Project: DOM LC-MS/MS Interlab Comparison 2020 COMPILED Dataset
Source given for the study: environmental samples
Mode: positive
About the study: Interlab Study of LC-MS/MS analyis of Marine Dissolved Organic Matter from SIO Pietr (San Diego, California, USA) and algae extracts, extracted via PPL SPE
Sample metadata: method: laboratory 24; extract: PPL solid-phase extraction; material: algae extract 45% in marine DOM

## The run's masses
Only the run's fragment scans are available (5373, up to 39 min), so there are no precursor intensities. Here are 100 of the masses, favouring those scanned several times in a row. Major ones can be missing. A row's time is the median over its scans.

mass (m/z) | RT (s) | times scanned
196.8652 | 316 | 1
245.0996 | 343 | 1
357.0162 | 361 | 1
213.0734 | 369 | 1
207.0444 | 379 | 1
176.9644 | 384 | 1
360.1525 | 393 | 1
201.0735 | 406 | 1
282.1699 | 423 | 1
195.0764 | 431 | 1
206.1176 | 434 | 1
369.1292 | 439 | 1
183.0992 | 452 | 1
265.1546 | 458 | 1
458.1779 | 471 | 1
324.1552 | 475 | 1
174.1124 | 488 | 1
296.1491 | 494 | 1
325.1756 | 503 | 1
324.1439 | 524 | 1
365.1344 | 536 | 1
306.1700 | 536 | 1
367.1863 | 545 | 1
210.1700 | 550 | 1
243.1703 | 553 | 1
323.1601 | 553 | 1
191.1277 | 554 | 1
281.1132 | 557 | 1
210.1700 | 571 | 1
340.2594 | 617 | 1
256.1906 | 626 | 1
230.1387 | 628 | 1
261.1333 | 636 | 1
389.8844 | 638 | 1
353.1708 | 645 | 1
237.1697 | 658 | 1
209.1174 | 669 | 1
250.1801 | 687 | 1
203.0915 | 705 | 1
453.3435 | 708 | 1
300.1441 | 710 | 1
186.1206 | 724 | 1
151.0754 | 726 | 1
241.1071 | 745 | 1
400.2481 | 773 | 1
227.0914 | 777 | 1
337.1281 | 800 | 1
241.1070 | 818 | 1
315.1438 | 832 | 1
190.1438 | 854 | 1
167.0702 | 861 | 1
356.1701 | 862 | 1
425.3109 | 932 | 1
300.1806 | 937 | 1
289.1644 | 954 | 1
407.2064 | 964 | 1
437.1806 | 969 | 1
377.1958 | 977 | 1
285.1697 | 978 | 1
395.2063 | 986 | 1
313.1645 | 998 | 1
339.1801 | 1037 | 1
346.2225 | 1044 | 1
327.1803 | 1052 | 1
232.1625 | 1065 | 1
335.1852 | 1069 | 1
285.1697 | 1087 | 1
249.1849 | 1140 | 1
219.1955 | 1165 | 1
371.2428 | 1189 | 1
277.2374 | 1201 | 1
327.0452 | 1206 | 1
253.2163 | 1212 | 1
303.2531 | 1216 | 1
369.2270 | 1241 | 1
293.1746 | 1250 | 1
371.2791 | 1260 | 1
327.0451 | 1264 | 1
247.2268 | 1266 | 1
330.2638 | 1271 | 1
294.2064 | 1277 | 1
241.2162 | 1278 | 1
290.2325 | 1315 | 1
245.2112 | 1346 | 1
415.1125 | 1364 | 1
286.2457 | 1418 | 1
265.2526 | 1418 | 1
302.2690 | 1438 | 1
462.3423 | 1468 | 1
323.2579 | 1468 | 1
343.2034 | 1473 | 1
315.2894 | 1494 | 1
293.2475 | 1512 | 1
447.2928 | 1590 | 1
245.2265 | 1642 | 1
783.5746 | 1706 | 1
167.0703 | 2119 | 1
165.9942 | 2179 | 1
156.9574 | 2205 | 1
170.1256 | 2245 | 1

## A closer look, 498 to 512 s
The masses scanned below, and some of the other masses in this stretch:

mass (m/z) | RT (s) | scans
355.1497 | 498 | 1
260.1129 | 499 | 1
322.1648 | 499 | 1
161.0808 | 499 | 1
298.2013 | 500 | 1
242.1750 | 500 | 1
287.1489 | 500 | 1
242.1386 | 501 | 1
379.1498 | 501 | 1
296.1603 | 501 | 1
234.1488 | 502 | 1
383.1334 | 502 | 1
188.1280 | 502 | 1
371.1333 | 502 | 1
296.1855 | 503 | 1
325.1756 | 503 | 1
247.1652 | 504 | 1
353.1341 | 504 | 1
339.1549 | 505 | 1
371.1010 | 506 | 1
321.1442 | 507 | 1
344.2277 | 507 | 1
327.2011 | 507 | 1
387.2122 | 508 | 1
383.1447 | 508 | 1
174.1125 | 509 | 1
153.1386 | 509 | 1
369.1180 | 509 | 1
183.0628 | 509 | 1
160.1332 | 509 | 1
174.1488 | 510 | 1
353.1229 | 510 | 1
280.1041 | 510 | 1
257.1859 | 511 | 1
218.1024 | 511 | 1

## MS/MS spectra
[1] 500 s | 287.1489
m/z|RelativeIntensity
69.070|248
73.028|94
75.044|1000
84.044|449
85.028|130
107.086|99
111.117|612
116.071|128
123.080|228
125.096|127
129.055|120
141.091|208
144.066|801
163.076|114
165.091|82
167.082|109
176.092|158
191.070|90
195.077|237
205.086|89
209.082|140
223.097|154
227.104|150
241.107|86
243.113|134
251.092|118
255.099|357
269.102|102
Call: Mass differences fit C6H10O4 to 141.091, C6H10O5 to 125.096, C6H8O6 to 111.117. Fragments with one fitting formula: 167.082 C8H11N2O2+, 165.091 C10H13O2+, 141.091 C8H13O2+, 129.055 C6H9O3+, 125.096 C8H13O+, 123.080 C8H11O+, 116.071 C5H10NO2+, 111.117 C8H15+, 107.086 C8H11+, 85.028 C4H5O2+, 84.044 C4H6NO+, 75.044 C3H7O2+, 73.028 C3H5O2+, 69.070 C5H9+. Often a marker: 84.044 (glutamate or glutamine fragment); isomers are possible.

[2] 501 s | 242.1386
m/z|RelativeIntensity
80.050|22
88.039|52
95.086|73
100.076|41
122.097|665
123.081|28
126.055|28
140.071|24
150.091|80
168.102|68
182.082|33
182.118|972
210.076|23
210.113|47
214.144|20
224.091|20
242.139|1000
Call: Tentatively C=C(C)C1CNC(C(=O)OC)C1CC(=O)OC (C12H19NO4, [M+H]+).
Ranked candidates for C12H19NO4 [M+H]+: C=C(C)C1CNC(C(=O)OC)C1CC(=O)OC, p=63% | other, p=37%
Annotated peaks: 88.039 C3H6NO2+ | 95.086 C7H11+ | 100.076 C5H10NO+ | 122.097 C8H12N+ | 150.091 C9H12NO+ (loss of C3H8O3) | 168.102 C9H14NO2+ (loss of C3H6O2) | 182.118 C10H16NO2+ (loss of C2H4O2) | 210.113 C11H16NO3+ (loss of CH4O) | 242.139 C12H20NO4+ precursor

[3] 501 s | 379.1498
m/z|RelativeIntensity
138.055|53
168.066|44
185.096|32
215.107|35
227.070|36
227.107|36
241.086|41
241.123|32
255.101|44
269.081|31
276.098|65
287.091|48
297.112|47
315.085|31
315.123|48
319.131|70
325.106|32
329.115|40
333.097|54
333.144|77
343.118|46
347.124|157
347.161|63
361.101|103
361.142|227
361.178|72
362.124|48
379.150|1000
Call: Ion C18H23N2O7+, likely [M+H]+ of C18H22N2O7; structure open.
Annotated peaks: 138.055 C7H8NO2+ | 168.066 C8H10NO3+ | 185.096 C13H13O+ | 215.107 C14H15O2+ | 227.070 C14H11O3+ | 227.107 C15H15O2+ | 241.086 C15H13O3+ | 241.123 C16H17O2+ | 255.101 C16H15O3+ | 269.081 C16H13O4+ | 287.091 C16H15O5+ (loss of C2H8N2O2) | 333.097 C17H17O7+ (loss of CH6N2) | 333.144 C17H21N2O5+ (loss of CH2O2) | 347.124 C17H19N2O6+ (loss of CH4O) | 362.124 C18H20NO7+ (loss of NH3) | 379.150 C18H23N2O7+ precursor

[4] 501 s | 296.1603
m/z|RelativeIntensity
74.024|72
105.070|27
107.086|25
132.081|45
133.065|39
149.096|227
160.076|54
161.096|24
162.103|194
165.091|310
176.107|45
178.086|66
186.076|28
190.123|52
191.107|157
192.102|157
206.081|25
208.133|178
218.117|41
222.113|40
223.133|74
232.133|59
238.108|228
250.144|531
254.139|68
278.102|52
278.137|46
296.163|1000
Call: Tentative formulas, best first: C14H22N3O4+, score 0.68. If right, neutral C14H21N3O4, [M+H]+. Under C14H22N3O4+: peaks explained: 254.139 C13H20NO4+, 238.108 C12H16NO4+, 223.133 C13H19O3+, 222.113 C12H16NO3+, 218.117 C13H16NO2+, 208.133 C12H18NO2+, 206.081 C11H12NO3+, 192.102 C11H14NO2+, 191.107 C12H15O2+, 190.123 C12H16NO+, 186.076 C8H12NO4+, 178.086 C10H12NO2+, 176.107 C11H14NO+, 165.091 C10H13O2+, 162.103 C9H12N3+, 161.096 C11H13O+, 160.076 C10H10NO+, 149.096 C10H13O+, 133.065 C9H9O+, 132.081 C9H10N+, 107.086 C8H11+, 105.070 C8H9+, 74.024 C2H4NO2+.

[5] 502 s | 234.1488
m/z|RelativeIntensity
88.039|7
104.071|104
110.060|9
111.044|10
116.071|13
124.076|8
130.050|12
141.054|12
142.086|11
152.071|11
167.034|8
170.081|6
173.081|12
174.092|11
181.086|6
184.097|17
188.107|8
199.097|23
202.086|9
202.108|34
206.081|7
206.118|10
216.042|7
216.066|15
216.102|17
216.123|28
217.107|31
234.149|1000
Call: Tentative composition C14H20NO2+. Another ion of the same compound would help confirm this.

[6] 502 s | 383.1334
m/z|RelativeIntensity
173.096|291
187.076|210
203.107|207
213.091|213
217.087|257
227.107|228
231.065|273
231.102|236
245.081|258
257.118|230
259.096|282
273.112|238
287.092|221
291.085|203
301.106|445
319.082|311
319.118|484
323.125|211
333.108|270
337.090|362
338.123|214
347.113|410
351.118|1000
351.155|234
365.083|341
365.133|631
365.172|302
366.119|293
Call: Ion C18H23O9+, likely [M+H]+ of C18H22O9; structure open.
Annotated peaks: 173.096 C12H13O+ | 187.076 C12H11O2+ | 203.107 C13H15O2+ | 213.091 C14H13O2+ | 217.087 C13H13O3+ | 227.107 C15H15O2+ | 231.065 C13H11O4+ | 231.102 C14H15O3+ | 245.081 C14H13O4+ | 257.118 C16H17O3+ | 259.096 C15H15O4+ | 273.112 C16H17O4+ | 287.092 C16H15O5+ | 319.082 C16H15O7+ | 319.118 C17H19O6+ (loss of CH2O2 + H2O) | 347.113 C18H19O7+ (loss of 2 H2O)

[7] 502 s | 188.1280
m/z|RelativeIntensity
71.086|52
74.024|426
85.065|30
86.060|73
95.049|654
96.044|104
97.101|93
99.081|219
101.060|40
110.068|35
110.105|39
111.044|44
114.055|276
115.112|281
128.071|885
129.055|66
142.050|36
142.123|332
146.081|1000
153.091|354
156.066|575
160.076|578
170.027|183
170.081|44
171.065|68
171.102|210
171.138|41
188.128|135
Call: Tentatively 2-amino-4-oxononanoic acid, CCCCCC(=O)CC(N)C(=O)O or a related isomer (C9H17NO3, [M+H]+). Class: Carboxylic acids and derivatives.
Ranked candidates for C9H17NO3 [M+H]+: 2-amino-4-oxononanoic acid, CCCCCC(=O)CC(N)C(=O)O, p=23% | other, p=77%
Annotated peaks: 71.086 C5H11+ | 74.024 C2H4NO2+ | 86.060 C4H8NO+ | 95.049 C6H7O+ | 96.044 C5H6NO+ | 97.101 C7H13+ (loss of C2H5NO3) | 99.081 C6H11O+ (loss of C3H7NO2) | 101.060 C5H9O2+ (loss of C4H9NO) | 111.044 C6H7O2+ | 114.055 C5H8NO2+ (loss of C4H10O) | 115.112 C7H15O+ (loss of C2H3NO2) | 128.071 C6H10NO2+ (loss of C3H8O) | 129.055 C6H9O3+ (loss of C3H9N) | 142.123 C8H16NO+ (loss of CH2O2) | 146.081 C6H12NO3+ (loss of C3H6) | 153.091 C9H13O2+ (loss of H2O + NH3) | 171.102 C9H15O3+ (loss of NH3) | 188.128 C9H18NO3+ precursor

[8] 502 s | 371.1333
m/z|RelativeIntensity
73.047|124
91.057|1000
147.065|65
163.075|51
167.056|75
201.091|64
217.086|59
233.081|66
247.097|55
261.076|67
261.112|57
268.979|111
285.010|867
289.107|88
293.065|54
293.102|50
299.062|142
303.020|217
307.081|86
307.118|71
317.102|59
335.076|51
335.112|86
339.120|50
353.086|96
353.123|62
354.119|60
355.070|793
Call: Likely siloxane background ion.

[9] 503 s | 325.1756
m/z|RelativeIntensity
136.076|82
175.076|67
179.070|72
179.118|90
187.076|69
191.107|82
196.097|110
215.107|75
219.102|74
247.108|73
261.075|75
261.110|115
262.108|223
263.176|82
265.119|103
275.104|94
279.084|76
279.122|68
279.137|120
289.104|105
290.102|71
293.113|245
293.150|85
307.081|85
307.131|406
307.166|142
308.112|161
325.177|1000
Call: Likely calcium adduct ion: CaC10H29N4O5+.

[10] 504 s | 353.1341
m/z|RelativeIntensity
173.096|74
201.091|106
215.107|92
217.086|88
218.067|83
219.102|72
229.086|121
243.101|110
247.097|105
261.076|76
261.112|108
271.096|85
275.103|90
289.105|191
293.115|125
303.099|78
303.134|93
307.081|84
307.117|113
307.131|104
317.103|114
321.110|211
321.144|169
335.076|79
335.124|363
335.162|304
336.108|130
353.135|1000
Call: Mass differences fit NH3 to 336.108, H2O to 335.124.

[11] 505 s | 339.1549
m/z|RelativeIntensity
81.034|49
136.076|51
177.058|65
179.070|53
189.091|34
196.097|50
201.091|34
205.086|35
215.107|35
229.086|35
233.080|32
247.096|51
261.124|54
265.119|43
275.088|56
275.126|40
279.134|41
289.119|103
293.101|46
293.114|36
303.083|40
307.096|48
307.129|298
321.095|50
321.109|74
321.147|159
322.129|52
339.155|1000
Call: Tentative composition C16H23N2O6+.
Annotated peaks: 81.034 C5H5O+ | 136.076 C8H10NO+ | 177.058 C13H7N+• | 179.070 C10H11O3+ | 189.091 C12H13O2+ | 196.097 C10H14NO3+ | 201.091 C13H13O2+ | 205.086 C12H13O3+ | 215.107 C14H15O2+ | 229.086 C14H13O3+ | 233.080 C13H13O4+ | 261.124 C14H17N2O3+ (loss of C2H6O3) | 265.119 C13H17N2O4+ (loss of C3H6O2) | 279.134 C14H19N2O4+ (loss of C2H4O2) | 289.119 C15H17N2O4+ | 293.114 C14H17N2O5+ (loss of C2H6O) | 307.129 C15H19N2O5+ (loss of CH4O) | 322.129 C16H20NO6+ (loss of NH3) | 339.155 C16H23N2O6+ precursor

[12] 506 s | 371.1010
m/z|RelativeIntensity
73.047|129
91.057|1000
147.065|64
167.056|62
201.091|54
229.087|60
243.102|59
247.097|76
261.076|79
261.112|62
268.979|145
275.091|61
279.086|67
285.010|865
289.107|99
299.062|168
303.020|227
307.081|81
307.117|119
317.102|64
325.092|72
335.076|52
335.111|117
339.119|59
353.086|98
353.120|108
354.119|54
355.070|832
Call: Likely siloxane background ion.

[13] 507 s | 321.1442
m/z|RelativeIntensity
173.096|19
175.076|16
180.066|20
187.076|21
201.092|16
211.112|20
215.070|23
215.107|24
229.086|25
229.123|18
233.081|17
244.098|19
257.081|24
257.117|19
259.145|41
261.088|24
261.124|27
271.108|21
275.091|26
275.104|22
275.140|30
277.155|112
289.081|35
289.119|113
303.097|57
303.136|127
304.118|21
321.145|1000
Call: Ion formula C16H21N2O5+; adduct and structure open.
Annotated peaks: 173.096 C12H13O+ | 175.076 C11H11O2+ | 180.066 C9H10NO3+ | 187.076 C12H11O2+ | 201.092 C13H13O2+ | 211.112 C15H15O+ | 215.070 C13H11O3+ | 215.107 C14H15O2+ | 229.086 C14H13O3+ (loss of C2H8N2O2) | 229.123 C15H17O2+ (loss of CH4N2O3) | 233.081 C13H13O4+ (loss of C3H8N2O) | 244.098 C14H14NO3+ (loss of C2H7NO2) | 257.081 C15H13O4+ | 259.145 C15H19N2O2+ (loss of CH2O3) | 261.088 C13H13N2O4+ (loss of C3H8O) | 261.124 C14H17N2O3+ (loss of C2H4O2) | 271.108 C15H15N2O3+ | 275.091 C15H15O5+ (loss of CH6N2) | 275.140 C15H19N2O3+ (loss of CH2O2) | 277.155 C15H21N2O3+ (loss of CO2) | 289.119 C15H17N2O4+ (loss of CH4O) | 304.118 C16H18NO5+ (loss of NH3) | 321.145 C16H21N2O5+ precursor

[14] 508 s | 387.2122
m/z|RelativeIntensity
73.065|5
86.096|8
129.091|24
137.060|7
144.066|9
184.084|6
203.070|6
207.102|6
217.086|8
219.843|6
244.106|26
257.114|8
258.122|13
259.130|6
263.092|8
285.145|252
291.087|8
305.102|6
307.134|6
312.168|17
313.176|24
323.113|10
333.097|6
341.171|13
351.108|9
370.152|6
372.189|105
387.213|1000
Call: Fragments with one fitting formula: 129.091 C7H13O2+. Tentative formulas, best first: C18H31N2O7+, score 0.22.

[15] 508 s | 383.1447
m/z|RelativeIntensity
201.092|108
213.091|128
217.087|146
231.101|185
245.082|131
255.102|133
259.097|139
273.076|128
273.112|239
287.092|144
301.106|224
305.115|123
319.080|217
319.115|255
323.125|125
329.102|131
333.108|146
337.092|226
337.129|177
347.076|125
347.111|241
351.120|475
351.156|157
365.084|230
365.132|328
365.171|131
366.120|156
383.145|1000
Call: Mass differences fit CH4O to 351.120, C2H4O2 to 323.125.

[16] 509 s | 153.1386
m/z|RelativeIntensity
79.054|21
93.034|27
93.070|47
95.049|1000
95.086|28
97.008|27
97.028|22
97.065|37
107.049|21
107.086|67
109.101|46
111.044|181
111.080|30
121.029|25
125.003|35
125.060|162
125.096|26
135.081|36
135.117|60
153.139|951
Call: Tentative composition C9H17N2+. Much of the strong signal is not assigned to this ion.

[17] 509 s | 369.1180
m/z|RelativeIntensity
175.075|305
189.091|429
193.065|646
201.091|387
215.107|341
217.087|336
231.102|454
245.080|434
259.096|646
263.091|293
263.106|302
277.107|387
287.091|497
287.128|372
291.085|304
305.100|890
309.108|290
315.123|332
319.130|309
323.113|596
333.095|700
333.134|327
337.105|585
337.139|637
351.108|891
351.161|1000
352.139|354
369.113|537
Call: Tentative composition C17H21O9+.
Annotated peaks: 175.075 C11H11O2+ | 189.091 C12H13O2+ | 193.065 C14H9O+ | 201.091 C13H13O2+ | 215.107 C14H15O2+ | 217.087 C13H13O3+ | 231.102 C14H15O3+ | 245.080 C14H13O4+ | 259.096 C15H15O4+ | 263.091 C14H15O5+ | 277.107 C15H17O5+ (loss of C2H4O4) | 287.091 C16H15O5+ | 323.113 C16H19O7+ (loss of CH2O2) | 351.108 C17H19O8+ (loss of H2O)

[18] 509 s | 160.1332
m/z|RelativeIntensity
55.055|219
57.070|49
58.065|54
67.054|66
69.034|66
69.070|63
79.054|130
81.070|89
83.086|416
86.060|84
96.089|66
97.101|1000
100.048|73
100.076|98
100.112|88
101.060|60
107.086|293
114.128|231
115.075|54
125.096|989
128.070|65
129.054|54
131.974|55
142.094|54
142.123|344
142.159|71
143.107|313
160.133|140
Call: Ion formula C8H18NO2+; adduct and structure open.
Annotated peaks: 55.055 C4H7+ | 57.070 C4H9+ | 58.065 C3H8N+ | 67.054 C5H7+ | 69.034 C4H5O+ | 69.070 C5H9+ (loss of C3H9NO2) | 79.054 C6H7+ | 81.070 C6H9+ | 83.086 C6H11+ (loss of C2H7NO2) | 86.060 C4H8NO+ (loss of C4H10O) | 97.101 C7H13+ (loss of CH5NO2) | 100.076 C5H10NO+ (loss of C3H8O) | 100.112 C6H14N+ (loss of C2H4O2) | 101.060 C5H9O2+ (loss of C3H9N) | 107.086 C8H11+ (loss of 2 H2O + NH3) | 114.128 C7H16N+ (loss of CH2O2) | 115.075 C6H11O2+ (loss of C2H7N) | 125.096 C8H13O+ (loss of H2O + NH3) | 142.123 C8H16NO+ (loss of H2O) | 143.107 C8H15O2+ (loss of NH3) | 160.133 C8H18NO2+ precursor

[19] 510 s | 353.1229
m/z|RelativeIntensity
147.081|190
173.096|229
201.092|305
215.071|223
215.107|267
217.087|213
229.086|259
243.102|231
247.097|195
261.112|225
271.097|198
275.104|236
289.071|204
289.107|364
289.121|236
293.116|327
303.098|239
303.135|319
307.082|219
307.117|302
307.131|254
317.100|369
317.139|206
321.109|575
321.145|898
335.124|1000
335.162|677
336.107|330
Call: Ion formula C17H21O8+; adduct and structure open. A better scan would help confirm this.

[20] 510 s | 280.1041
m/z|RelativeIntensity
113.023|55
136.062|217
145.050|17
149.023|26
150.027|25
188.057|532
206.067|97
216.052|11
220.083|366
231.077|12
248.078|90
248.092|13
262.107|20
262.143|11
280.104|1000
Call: Ion C11H14N5O4+, likely [M+H]+ of C11H13N5O4; structure open. Class: Carboxylic acids and derivatives.
Ranked candidates for C11H13N5O4 [M+H]+: COC(=O)CC(Nc1ncnc2nc[nH]c12)C(=O)OC (in silico), p=17% | other, p=83%
Annotated peaks: 113.023 C5H5O3+ | 136.062 C5H6N5+ | 149.023 C8H5O3+ | 188.057 C8H6N5O+ (loss of C3H8O3) | 206.067 C8H8N5O2+ (loss of C3H6O2) | 220.083 C9H10N5O2+ (loss of C2H4O2) | 248.078 C10H10N5O3+ (loss of CH4O) | 280.104 C11H14N5O4+ precursor

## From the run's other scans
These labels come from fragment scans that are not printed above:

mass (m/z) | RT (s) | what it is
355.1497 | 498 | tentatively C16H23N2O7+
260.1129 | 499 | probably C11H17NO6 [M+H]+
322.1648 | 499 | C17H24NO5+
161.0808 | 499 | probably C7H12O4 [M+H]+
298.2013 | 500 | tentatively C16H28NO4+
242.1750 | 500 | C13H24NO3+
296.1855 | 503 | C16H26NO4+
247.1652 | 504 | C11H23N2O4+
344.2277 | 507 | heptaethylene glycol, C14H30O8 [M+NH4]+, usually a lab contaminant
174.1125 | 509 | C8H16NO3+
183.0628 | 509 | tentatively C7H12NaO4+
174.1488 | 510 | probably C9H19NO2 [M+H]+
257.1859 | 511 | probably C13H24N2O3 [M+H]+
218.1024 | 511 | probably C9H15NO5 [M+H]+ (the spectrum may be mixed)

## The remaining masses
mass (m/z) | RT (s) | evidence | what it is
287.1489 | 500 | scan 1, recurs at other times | not assigned (perhaps background, or a peak's tail)
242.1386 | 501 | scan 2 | tentatively C=C(C)C1CNC(C(=O)OC)C1CC(=O)OC, C12H19NO4 [M+H]+
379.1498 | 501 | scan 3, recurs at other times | probably C18H22N2O7 [M+H]+ (perhaps background, or a peak's tail)
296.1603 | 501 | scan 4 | not assigned
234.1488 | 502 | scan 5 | tentatively C14H20NO2+
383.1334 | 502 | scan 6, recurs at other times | probably C18H22O9 [M+H]+ (perhaps background, or a peak's tail)
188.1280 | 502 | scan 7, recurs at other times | tentatively 2-amino-4-oxononanoic acid or an isomer, C9H17NO3 [M+H]+ (perhaps background, or a peak's tail)
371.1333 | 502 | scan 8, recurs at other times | probably a siloxane background ion (perhaps background, or a peak's tail)
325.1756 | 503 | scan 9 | probably a calcium adduct ion
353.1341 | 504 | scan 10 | not assigned
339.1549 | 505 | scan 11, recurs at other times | tentatively C16H23N2O6+ (perhaps background, or a peak's tail)
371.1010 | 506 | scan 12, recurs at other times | probably a siloxane background ion (perhaps background, or a peak's tail)
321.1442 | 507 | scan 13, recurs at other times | C16H21N2O5+ (perhaps background, or a peak's tail)
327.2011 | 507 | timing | probably [M+H]+ of the molecule that gives 344.2277 (heptaethylene glycol), usually a lab contaminant
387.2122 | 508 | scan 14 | not assigned
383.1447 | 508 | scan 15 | not assigned
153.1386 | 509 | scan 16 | tentatively C9H17N2+ (the spectrum may be mixed)
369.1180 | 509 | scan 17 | tentatively C17H21O9+
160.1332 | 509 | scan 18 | C8H18NO2+
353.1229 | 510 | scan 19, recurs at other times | probably C17H21O8+ (perhaps background, or a peak's tail)
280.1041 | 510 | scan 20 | probably C11H13N5O4 [M+H]+

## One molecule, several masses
- At 507 s, 2 masses probably come from one molecule, heptaethylene glycol (C14H30O8), usually a lab contaminant: 344.2277 [M+NH4]+ and 327.2011 [M+H]+.